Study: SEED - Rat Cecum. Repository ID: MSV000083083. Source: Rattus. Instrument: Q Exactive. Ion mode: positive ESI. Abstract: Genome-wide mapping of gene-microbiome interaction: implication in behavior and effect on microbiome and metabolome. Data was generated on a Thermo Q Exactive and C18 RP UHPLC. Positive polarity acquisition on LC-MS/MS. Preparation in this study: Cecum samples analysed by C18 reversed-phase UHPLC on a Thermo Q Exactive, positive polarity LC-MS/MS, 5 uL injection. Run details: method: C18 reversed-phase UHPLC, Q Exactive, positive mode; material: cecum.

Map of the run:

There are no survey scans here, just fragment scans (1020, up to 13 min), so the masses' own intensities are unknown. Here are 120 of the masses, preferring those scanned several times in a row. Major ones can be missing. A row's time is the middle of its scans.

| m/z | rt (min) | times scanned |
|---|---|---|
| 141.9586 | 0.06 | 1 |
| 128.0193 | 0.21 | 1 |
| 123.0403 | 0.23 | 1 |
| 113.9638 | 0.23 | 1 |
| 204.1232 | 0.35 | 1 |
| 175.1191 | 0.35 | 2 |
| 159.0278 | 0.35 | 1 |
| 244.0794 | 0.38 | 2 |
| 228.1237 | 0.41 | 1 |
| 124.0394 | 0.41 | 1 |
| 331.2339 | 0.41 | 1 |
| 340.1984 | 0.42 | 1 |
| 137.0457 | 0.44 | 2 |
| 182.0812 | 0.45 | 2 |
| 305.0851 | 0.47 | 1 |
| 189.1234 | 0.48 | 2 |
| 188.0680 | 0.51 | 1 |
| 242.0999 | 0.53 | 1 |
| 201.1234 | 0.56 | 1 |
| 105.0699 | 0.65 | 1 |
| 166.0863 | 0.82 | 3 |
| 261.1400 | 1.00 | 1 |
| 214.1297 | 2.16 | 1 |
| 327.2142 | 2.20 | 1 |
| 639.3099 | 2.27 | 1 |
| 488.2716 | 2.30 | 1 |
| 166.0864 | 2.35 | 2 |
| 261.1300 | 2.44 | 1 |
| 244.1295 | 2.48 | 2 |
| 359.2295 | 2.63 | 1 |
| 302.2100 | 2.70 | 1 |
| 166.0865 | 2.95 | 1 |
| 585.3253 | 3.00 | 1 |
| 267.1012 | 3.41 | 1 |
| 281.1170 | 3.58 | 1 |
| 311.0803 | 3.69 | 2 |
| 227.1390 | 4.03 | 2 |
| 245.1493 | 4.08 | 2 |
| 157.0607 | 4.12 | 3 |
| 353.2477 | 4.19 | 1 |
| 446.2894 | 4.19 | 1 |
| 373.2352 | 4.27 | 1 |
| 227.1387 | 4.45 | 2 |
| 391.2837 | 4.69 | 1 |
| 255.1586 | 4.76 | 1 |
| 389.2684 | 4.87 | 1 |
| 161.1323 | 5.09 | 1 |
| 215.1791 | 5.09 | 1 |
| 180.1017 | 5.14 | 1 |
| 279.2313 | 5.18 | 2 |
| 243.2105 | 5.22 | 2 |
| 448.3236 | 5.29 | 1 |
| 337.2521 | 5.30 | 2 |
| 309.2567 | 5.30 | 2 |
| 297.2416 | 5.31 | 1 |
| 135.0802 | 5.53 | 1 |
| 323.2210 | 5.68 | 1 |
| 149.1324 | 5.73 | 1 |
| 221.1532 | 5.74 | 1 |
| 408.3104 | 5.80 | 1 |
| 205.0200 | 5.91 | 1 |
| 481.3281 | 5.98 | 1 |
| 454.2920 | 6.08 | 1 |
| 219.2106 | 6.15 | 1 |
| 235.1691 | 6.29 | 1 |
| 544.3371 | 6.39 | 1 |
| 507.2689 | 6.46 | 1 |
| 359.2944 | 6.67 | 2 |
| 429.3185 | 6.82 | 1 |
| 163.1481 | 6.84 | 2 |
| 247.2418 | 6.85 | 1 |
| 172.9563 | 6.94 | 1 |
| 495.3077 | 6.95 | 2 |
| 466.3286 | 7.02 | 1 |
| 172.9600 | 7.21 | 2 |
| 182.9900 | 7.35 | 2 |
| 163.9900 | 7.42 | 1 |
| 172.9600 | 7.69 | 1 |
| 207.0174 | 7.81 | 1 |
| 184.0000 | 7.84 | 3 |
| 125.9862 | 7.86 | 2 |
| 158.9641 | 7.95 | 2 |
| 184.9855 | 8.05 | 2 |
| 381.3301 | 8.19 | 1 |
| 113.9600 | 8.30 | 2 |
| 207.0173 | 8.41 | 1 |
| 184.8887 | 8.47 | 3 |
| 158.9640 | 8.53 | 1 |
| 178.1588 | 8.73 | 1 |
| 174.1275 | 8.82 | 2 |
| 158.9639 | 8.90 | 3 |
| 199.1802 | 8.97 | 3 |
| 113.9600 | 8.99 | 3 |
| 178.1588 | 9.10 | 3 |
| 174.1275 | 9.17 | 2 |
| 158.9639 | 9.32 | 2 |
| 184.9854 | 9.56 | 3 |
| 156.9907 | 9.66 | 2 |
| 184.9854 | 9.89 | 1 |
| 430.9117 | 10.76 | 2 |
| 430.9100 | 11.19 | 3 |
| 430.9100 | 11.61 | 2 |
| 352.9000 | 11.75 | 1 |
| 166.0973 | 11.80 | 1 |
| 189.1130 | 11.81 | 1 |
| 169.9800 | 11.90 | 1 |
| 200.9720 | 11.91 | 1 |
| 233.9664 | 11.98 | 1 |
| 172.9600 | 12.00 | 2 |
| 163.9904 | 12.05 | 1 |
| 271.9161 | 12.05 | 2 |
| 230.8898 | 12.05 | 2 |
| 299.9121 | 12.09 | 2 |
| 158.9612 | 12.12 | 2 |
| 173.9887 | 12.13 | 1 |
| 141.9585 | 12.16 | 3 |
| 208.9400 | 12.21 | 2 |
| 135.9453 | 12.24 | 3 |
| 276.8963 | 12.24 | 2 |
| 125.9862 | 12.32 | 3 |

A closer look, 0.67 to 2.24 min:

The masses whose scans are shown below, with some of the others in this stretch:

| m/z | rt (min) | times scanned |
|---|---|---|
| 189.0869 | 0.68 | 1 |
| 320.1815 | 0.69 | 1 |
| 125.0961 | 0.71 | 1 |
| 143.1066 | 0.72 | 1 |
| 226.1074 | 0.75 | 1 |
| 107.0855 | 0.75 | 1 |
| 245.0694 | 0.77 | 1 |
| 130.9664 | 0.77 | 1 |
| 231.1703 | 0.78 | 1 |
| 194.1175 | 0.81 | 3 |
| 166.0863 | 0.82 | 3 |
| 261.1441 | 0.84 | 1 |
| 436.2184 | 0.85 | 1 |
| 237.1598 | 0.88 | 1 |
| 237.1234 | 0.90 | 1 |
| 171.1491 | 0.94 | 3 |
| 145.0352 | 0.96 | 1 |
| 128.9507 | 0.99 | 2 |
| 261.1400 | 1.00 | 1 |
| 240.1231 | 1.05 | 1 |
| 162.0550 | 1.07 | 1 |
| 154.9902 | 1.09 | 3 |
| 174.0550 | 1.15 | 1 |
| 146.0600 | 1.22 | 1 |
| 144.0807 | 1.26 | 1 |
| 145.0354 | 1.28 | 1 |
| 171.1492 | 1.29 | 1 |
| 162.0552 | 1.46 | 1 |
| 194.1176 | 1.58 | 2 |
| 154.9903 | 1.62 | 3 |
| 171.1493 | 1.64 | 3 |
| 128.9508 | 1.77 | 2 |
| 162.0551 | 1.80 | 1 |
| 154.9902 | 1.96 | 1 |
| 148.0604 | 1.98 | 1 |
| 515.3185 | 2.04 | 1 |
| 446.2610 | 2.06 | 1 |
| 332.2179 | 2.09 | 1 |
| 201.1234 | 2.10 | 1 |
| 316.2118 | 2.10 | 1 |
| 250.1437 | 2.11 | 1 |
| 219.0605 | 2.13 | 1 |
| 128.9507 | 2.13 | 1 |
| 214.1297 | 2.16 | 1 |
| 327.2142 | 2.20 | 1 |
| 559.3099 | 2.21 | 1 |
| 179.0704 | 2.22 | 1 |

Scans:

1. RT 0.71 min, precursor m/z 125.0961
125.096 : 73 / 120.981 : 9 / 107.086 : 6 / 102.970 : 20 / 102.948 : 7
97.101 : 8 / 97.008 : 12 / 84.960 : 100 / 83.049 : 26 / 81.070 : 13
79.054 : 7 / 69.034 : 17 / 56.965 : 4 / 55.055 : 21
C8H13O+; most likely C8H12O as [M+H]+. No structure assigned.

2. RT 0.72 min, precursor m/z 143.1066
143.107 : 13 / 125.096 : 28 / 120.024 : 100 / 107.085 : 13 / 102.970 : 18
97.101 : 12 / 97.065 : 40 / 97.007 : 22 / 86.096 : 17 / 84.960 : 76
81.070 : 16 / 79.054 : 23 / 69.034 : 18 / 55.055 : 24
Precursor loses H2O to 125.096, 2 H2O to 107.085, CH2O2 to 97.101, C2H6O to 97.065. Small ions: 125.096 C8H13O+, 97.101 C7H13+, 97.065 C6H9O+, 86.096 C5H12N+, 81.070 C6H9+, 69.034 C4H5O+, 55.055 C4H7+. Commonly read as 86.096 (leucine or isoleucine immonium), though other structures fit.

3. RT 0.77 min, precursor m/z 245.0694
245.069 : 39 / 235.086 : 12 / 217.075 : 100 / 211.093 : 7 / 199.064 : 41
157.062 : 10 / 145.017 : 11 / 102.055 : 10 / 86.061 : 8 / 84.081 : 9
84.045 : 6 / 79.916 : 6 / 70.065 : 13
Precursor loses CO to 217.075, CH2O2 to 199.064. Small ions: 102.055 C4H8NO2+, 86.061 C4H8NO+, 84.081 C5H10N+, 84.045 C4H6NO+, 70.065 C4H8N+. Formula candidates: C8H13N4O3S+, score 0.13.

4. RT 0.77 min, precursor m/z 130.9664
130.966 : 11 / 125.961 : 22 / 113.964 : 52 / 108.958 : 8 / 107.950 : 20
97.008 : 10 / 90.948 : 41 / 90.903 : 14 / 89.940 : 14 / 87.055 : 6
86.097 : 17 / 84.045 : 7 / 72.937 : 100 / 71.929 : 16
Reads as inorganic or metal-containing ion.

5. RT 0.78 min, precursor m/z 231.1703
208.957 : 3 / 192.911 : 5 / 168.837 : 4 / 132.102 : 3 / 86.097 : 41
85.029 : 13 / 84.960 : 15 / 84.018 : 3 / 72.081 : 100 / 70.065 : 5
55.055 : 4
C11H23N2O3+; most likely C11H22N2O3 as [M+H]+. No structure assigned. Class: Carboxylic acids and derivatives.
Candidates for C11H22N2O3 [M+H]+, with the chance of each: Valylleucine, CC(C)CC(NC(=O)C(N)C(C)C)C(=O)O, p=0.18; ValylIsoleucine, CCC(C)C(NC(=O)C(N)C(C)C)C(=O)O, p=0.08; not listed, p=0.74
Peak formulas, by exact mass: 86.097: C5H12N+; 85.029: C4H5O2+; 72.081: C4H10N+; 70.065: C4H8N+; 55.055: C4H7+

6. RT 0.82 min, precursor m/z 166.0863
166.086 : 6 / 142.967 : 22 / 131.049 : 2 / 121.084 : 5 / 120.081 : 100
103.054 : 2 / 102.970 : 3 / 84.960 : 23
[M+H]+ of C9H11NO2, probably Phenylalanine, NC(Cc1ccccc1)C(=O)O. This scan alone may not settle the call.
Candidates for C9H11NO2 [M+H]+, with the chance of each: Phenylalanine, NC(Cc1ccccc1)C(=O)O, p=0.81; not listed, p=0.19
Peak formulas, by exact mass: 166.086: C9H12NO2+ (precursor); 120.081: C8H10N+ phenylalanine immonium

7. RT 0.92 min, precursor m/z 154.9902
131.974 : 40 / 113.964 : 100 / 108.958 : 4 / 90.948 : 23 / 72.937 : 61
Reads as inorganic or metal-containing ion.

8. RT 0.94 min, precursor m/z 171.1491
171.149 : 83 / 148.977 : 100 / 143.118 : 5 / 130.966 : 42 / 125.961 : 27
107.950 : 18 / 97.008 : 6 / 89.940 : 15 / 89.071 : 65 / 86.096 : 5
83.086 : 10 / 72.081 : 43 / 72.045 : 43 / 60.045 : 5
Ion formula probably C9H19N2O+.

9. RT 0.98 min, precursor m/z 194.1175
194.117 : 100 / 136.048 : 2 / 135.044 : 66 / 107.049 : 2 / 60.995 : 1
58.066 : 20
Tentatively (4-carboxyphenyl)methyl-trimethylazanium, C[N+](C)(C)Cc1ccc(C(=O)O)cc1 (C11H16NO2, [M]+).
Candidates for C11H16NO2 [M]+, with the chance of each: (4-carboxyphenyl)methyl-trimethylazanium, C[N+](C)(C)Cc1ccc(C(=O)O)cc1, p=0.58; (3-carboxyphenyl)methyl-trimethylazanium, C[N+](C)(C)Cc1cccc(C(=O)O)c1, p=0.06; not listed, p=0.36
Peak formulas, by exact mass: 194.117: C11H16NO2+ (precursor); 135.044: C8H7O2+ (loss of C3H9N); 58.066: C3H8N+

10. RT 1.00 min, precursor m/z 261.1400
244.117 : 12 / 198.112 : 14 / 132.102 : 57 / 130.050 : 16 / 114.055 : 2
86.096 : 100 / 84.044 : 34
Small ions: 132.102 C6H14NO2+.

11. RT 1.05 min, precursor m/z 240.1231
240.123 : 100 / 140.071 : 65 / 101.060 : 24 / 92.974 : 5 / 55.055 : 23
C12H18NO4+; most likely C12H17NO4 as [M+H]+. No structure assigned. This scan alone may not settle the call.
Peak formulas, by exact mass: 240.123: C12H18NO4+ (precursor); 140.071: C7H10NO2+; 101.060: C5H9O2+; 55.055: C4H7+

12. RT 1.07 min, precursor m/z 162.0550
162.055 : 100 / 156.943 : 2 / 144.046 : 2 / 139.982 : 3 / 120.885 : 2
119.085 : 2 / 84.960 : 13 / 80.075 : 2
Ion formula probably C9H8NO2+.

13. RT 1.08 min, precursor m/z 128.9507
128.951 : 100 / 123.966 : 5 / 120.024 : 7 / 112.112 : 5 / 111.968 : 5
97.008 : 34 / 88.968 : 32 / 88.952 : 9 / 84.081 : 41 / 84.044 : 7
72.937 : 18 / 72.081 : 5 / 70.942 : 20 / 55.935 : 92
Reads as inorganic or metal-containing ion.

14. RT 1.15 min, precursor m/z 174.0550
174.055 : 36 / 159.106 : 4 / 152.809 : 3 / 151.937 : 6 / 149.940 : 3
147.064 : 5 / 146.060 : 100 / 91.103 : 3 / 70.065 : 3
Tentatively 2-quinolinecarboxylic acid, O=C(O)c1ccc2ccccc2n1 (C10H7NO2, [M+H]+).
Candidates for C10H7NO2 [M+H]+, with the chance of each: 2-quinolinecarboxylic acid, O=C(O)c1ccc2ccccc2n1, p=0.70; not listed, p=0.30
Peak formulas, by exact mass: 174.055: C10H8NO2+ (precursor); 146.060: C9H8NO+ (loss of CO)

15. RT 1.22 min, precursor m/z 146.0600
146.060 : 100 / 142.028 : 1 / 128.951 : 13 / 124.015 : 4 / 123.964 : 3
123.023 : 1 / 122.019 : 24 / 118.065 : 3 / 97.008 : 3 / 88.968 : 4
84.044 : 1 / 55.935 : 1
Ion formula C9H8NO+; adduct and structure open. This scan alone may not settle the call.

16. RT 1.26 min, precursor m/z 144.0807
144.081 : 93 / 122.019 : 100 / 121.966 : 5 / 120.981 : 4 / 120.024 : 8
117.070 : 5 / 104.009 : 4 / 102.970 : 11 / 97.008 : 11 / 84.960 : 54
Reads as inorganic or metal-containing ion. This scan alone may not settle the call.

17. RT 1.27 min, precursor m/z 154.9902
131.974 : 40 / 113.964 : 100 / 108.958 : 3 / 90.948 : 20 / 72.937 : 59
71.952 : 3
Reads as inorganic or metal-containing ion.

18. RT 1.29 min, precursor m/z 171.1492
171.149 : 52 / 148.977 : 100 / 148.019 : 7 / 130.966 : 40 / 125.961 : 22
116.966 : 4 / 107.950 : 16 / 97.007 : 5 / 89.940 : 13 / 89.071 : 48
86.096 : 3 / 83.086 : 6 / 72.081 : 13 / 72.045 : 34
Ion formula probably C9H19N2O+. Some main peaks are unassigned, so the spectrum may be mixed.

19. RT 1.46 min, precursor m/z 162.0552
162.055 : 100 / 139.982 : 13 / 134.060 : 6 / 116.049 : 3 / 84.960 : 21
Ion formula probably C9H8NO2+.

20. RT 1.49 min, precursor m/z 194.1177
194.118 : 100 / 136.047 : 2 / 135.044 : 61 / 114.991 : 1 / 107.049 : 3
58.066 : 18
Tentatively (4-carboxyphenyl)methyl-trimethylazanium, C[N+](C)(C)Cc1ccc(C(=O)O)cc1 (C11H16NO2, [M]+).
Candidates for C11H16NO2 [M]+, with the chance of each: (4-carboxyphenyl)methyl-trimethylazanium, C[N+](C)(C)Cc1ccc(C(=O)O)cc1, p=0.58; (3-carboxyphenyl)methyl-trimethylazanium, C[N+](C)(C)Cc1cccc(C(=O)O)c1, p=0.06; not listed, p=0.36
Peak formulas, by exact mass: 194.118: C11H16NO2+ (precursor); 135.044: C8H7O2+ (loss of C3H9N); 107.049: C7H7O+ (loss of C4H9NO); 58.066: C3H8N+

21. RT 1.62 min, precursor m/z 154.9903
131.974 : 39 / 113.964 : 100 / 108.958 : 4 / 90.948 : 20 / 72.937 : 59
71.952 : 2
Reads as inorganic or metal-containing ion.

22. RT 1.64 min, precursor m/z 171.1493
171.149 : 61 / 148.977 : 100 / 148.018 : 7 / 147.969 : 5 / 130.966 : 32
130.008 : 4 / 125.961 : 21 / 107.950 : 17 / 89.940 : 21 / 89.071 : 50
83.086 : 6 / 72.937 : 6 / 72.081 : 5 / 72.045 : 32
Ion formula probably C9H19N2O+. Some main peaks are unassigned, so the spectrum may be mixed.

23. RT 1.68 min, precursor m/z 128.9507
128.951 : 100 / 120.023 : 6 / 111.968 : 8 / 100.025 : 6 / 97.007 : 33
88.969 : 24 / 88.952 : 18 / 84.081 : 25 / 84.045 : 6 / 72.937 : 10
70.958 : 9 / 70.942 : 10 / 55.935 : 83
Reads as inorganic or metal-containing ion.

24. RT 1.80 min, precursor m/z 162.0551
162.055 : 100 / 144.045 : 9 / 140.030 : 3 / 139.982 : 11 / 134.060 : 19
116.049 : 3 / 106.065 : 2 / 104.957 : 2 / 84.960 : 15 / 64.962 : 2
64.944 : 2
Ion formula probably C9H8NO2+.
Candidates for C9H7NO2 [M+H]+, with the chance of each: quinoline-2,6-diol, Oc1ccc2nc(O)ccc2c1, p=0.06; Quinoline-4,8-diol, Oc1ccnc2c(O)cccc12, p=0.04; 2,8-Quinolinediol, O=c1ccc2cccc(O)c2[nH]1, p=0.04; 2,4-Quinolinediol, Oc1cc(O)c2ccccc2n1, p=0.04; not listed, p=0.82
Peak formulas, by exact mass: 162.055: C9H8NO2+ (precursor); 144.045: C9H6NO+ (loss of H2O); 134.060: C8H8NO+ (loss of CO); 116.049: C8H6N+ (loss of CH2O2); 106.065: C7H8N+ (loss of C2O2)

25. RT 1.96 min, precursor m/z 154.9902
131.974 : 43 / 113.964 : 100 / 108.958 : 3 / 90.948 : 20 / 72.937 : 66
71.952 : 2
Reads as inorganic or metal-containing ion.

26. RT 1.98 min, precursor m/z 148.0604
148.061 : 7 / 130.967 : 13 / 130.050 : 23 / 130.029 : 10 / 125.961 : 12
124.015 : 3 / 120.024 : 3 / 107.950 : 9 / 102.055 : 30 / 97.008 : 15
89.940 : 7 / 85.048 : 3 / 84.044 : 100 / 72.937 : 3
[M+H]+ of C5H9NO4, probably glutamic acid, NC(CCC(=O)O)C(=O)O. Class: Carboxylic acids and derivatives. This scan alone may not settle the call.
Candidates for C5H9NO4 [M+H]+, with the chance of each: glutamic acid, NC(CCC(=O)O)C(=O)O, p=0.88; not listed, p=0.12
Peak formulas, by exact mass: 148.061: C5H10NO4+ (precursor); 130.050: C5H8NO3+ (loss of H2O); 102.055: C4H8NO2+ (loss of CH2O2); 84.044: C4H6NO+ (loss of CH2O2 + H2O)

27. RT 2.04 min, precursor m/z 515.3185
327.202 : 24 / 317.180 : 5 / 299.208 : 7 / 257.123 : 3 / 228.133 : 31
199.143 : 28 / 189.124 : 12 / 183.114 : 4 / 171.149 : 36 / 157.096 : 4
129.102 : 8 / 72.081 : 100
C23H43N6O7+; most likely C23H42N6O7 as [M+H]+. No structure assigned. Class: Carboxylic acids and derivatives.
Candidates for C23H42N6O7 [M+H]+, with the chance of each: CC(NC(=O)C(NC(=O)C(C)NC(=O)CNC(=O)C(NC(=O)C(N)C(C)C)C(C)C)C(C)C)C(=O)O (in silico), p=0.13; not listed, p=0.87
Peak formulas, by exact mass: 327.202: C15H27N4O4+; 299.208: C14H27N4O3+; 228.133: C10H18N3O3+; 199.143: C10H19N2O2+; 189.124: C8H17N2O3+; 183.114: C9H15N2O2+; 171.149: C9H19N2O+; 129.102: C6H13N2O+; 72.081: C4H10N+

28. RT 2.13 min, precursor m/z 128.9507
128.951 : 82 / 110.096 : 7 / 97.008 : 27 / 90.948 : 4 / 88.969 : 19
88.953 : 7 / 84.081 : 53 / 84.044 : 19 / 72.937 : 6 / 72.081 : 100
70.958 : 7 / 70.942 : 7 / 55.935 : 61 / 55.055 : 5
Reads as inorganic or metal-containing ion. This scan alone may not settle the call.

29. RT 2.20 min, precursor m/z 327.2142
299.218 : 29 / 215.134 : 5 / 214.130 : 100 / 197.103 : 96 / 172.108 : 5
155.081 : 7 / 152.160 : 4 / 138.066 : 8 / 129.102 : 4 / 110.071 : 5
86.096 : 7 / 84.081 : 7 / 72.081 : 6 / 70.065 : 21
Precursor loses CO to 299.218. Small ions: 138.066 C6H8N3O+, 86.096 C5H12N+, 84.081 C5H10N+, 72.081 C4H10N+, 70.065 C4H8N+. Commonly read as 70.065 (proline immonium), though other structures fit. Formula candidates: C14H27N6O3+, score 0.12.

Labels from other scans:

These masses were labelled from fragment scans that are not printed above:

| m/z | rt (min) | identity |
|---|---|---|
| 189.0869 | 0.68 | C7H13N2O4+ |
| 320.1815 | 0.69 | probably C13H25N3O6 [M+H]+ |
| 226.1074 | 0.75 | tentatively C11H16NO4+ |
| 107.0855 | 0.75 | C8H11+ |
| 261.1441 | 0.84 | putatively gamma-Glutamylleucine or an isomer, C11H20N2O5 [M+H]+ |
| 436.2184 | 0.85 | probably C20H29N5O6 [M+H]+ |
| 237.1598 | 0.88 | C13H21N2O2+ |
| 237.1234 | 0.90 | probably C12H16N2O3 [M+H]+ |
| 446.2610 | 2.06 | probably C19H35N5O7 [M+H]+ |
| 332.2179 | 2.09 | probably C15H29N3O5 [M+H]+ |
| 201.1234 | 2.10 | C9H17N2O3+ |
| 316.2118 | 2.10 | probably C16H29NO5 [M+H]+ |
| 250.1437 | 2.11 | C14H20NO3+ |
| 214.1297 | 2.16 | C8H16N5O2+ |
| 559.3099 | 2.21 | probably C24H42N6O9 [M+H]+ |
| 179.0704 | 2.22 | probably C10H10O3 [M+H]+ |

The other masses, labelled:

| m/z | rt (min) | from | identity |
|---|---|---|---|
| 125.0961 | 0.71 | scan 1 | probably C8H12O [M+H]+ |
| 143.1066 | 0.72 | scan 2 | unlabelled |
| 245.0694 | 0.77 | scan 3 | unlabelled |
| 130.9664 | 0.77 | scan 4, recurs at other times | probably an inorganic or metal-containing ion (perhaps background, or a peak's tail) |
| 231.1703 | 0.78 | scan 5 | probably C11H22N2O3 [M+H]+ |
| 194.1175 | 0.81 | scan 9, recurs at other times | tentatively (4-carboxyphenyl)methyl-trimethylazanium, C11H16NO2 [M]+, usually a lab contaminant (perhaps background, or a peak's tail) |
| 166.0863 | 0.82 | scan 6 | likely Phenylalanine, C9H11NO2 [M+H]+ |
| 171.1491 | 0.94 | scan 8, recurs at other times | tentatively C9H19N2O+ (perhaps background, or a peak's tail) |
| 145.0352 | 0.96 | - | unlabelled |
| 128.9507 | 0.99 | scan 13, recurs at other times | probably an inorganic or metal-containing ion (perhaps background, or a peak's tail) |
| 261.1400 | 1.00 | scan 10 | unlabelled |
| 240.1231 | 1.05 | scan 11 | probably C12H17NO4 [M+H]+ |
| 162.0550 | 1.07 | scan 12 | tentatively C9H8NO2+ |
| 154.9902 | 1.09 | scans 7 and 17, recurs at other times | probably an inorganic or metal-containing ion (perhaps background, or a peak's tail) |
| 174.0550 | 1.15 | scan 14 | tentatively 2-quinolinecarboxylic acid, C10H7NO2 [M+H]+ |
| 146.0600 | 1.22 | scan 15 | probably C9H8NO+ |
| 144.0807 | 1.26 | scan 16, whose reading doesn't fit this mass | unlabelled |
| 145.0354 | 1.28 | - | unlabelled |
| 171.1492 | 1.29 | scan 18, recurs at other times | tentatively C9H19N2O+ (the spectrum may be mixed) (perhaps background, or a peak's tail) |
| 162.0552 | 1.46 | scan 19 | tentatively C9H8NO2+ |
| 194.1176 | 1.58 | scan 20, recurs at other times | tentatively (4-carboxyphenyl)methyl-trimethylazanium, C11H16NO2 [M]+, usually a lab contaminant (perhaps background, or a peak's tail) |
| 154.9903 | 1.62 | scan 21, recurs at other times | probably an inorganic or metal-containing ion (perhaps background, or a peak's tail) |
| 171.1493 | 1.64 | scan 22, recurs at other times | tentatively C9H19N2O+ (the spectrum may be mixed) (perhaps background, or a peak's tail) |
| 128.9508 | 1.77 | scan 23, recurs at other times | probably an inorganic or metal-containing ion (perhaps background, or a peak's tail) |
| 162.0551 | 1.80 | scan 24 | tentatively C9H8NO2+ |
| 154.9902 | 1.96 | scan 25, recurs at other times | probably an inorganic or metal-containing ion (perhaps background, or a peak's tail) |
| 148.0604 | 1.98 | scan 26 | likely glutamic acid, C5H9NO4 [M+H]+ |
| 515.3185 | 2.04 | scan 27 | probably C23H42N6O7 [M+H]+ |
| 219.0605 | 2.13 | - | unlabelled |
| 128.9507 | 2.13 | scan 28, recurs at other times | probably an inorganic or metal-containing ion (perhaps background, or a peak's tail) |
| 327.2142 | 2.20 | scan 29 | unlabelled |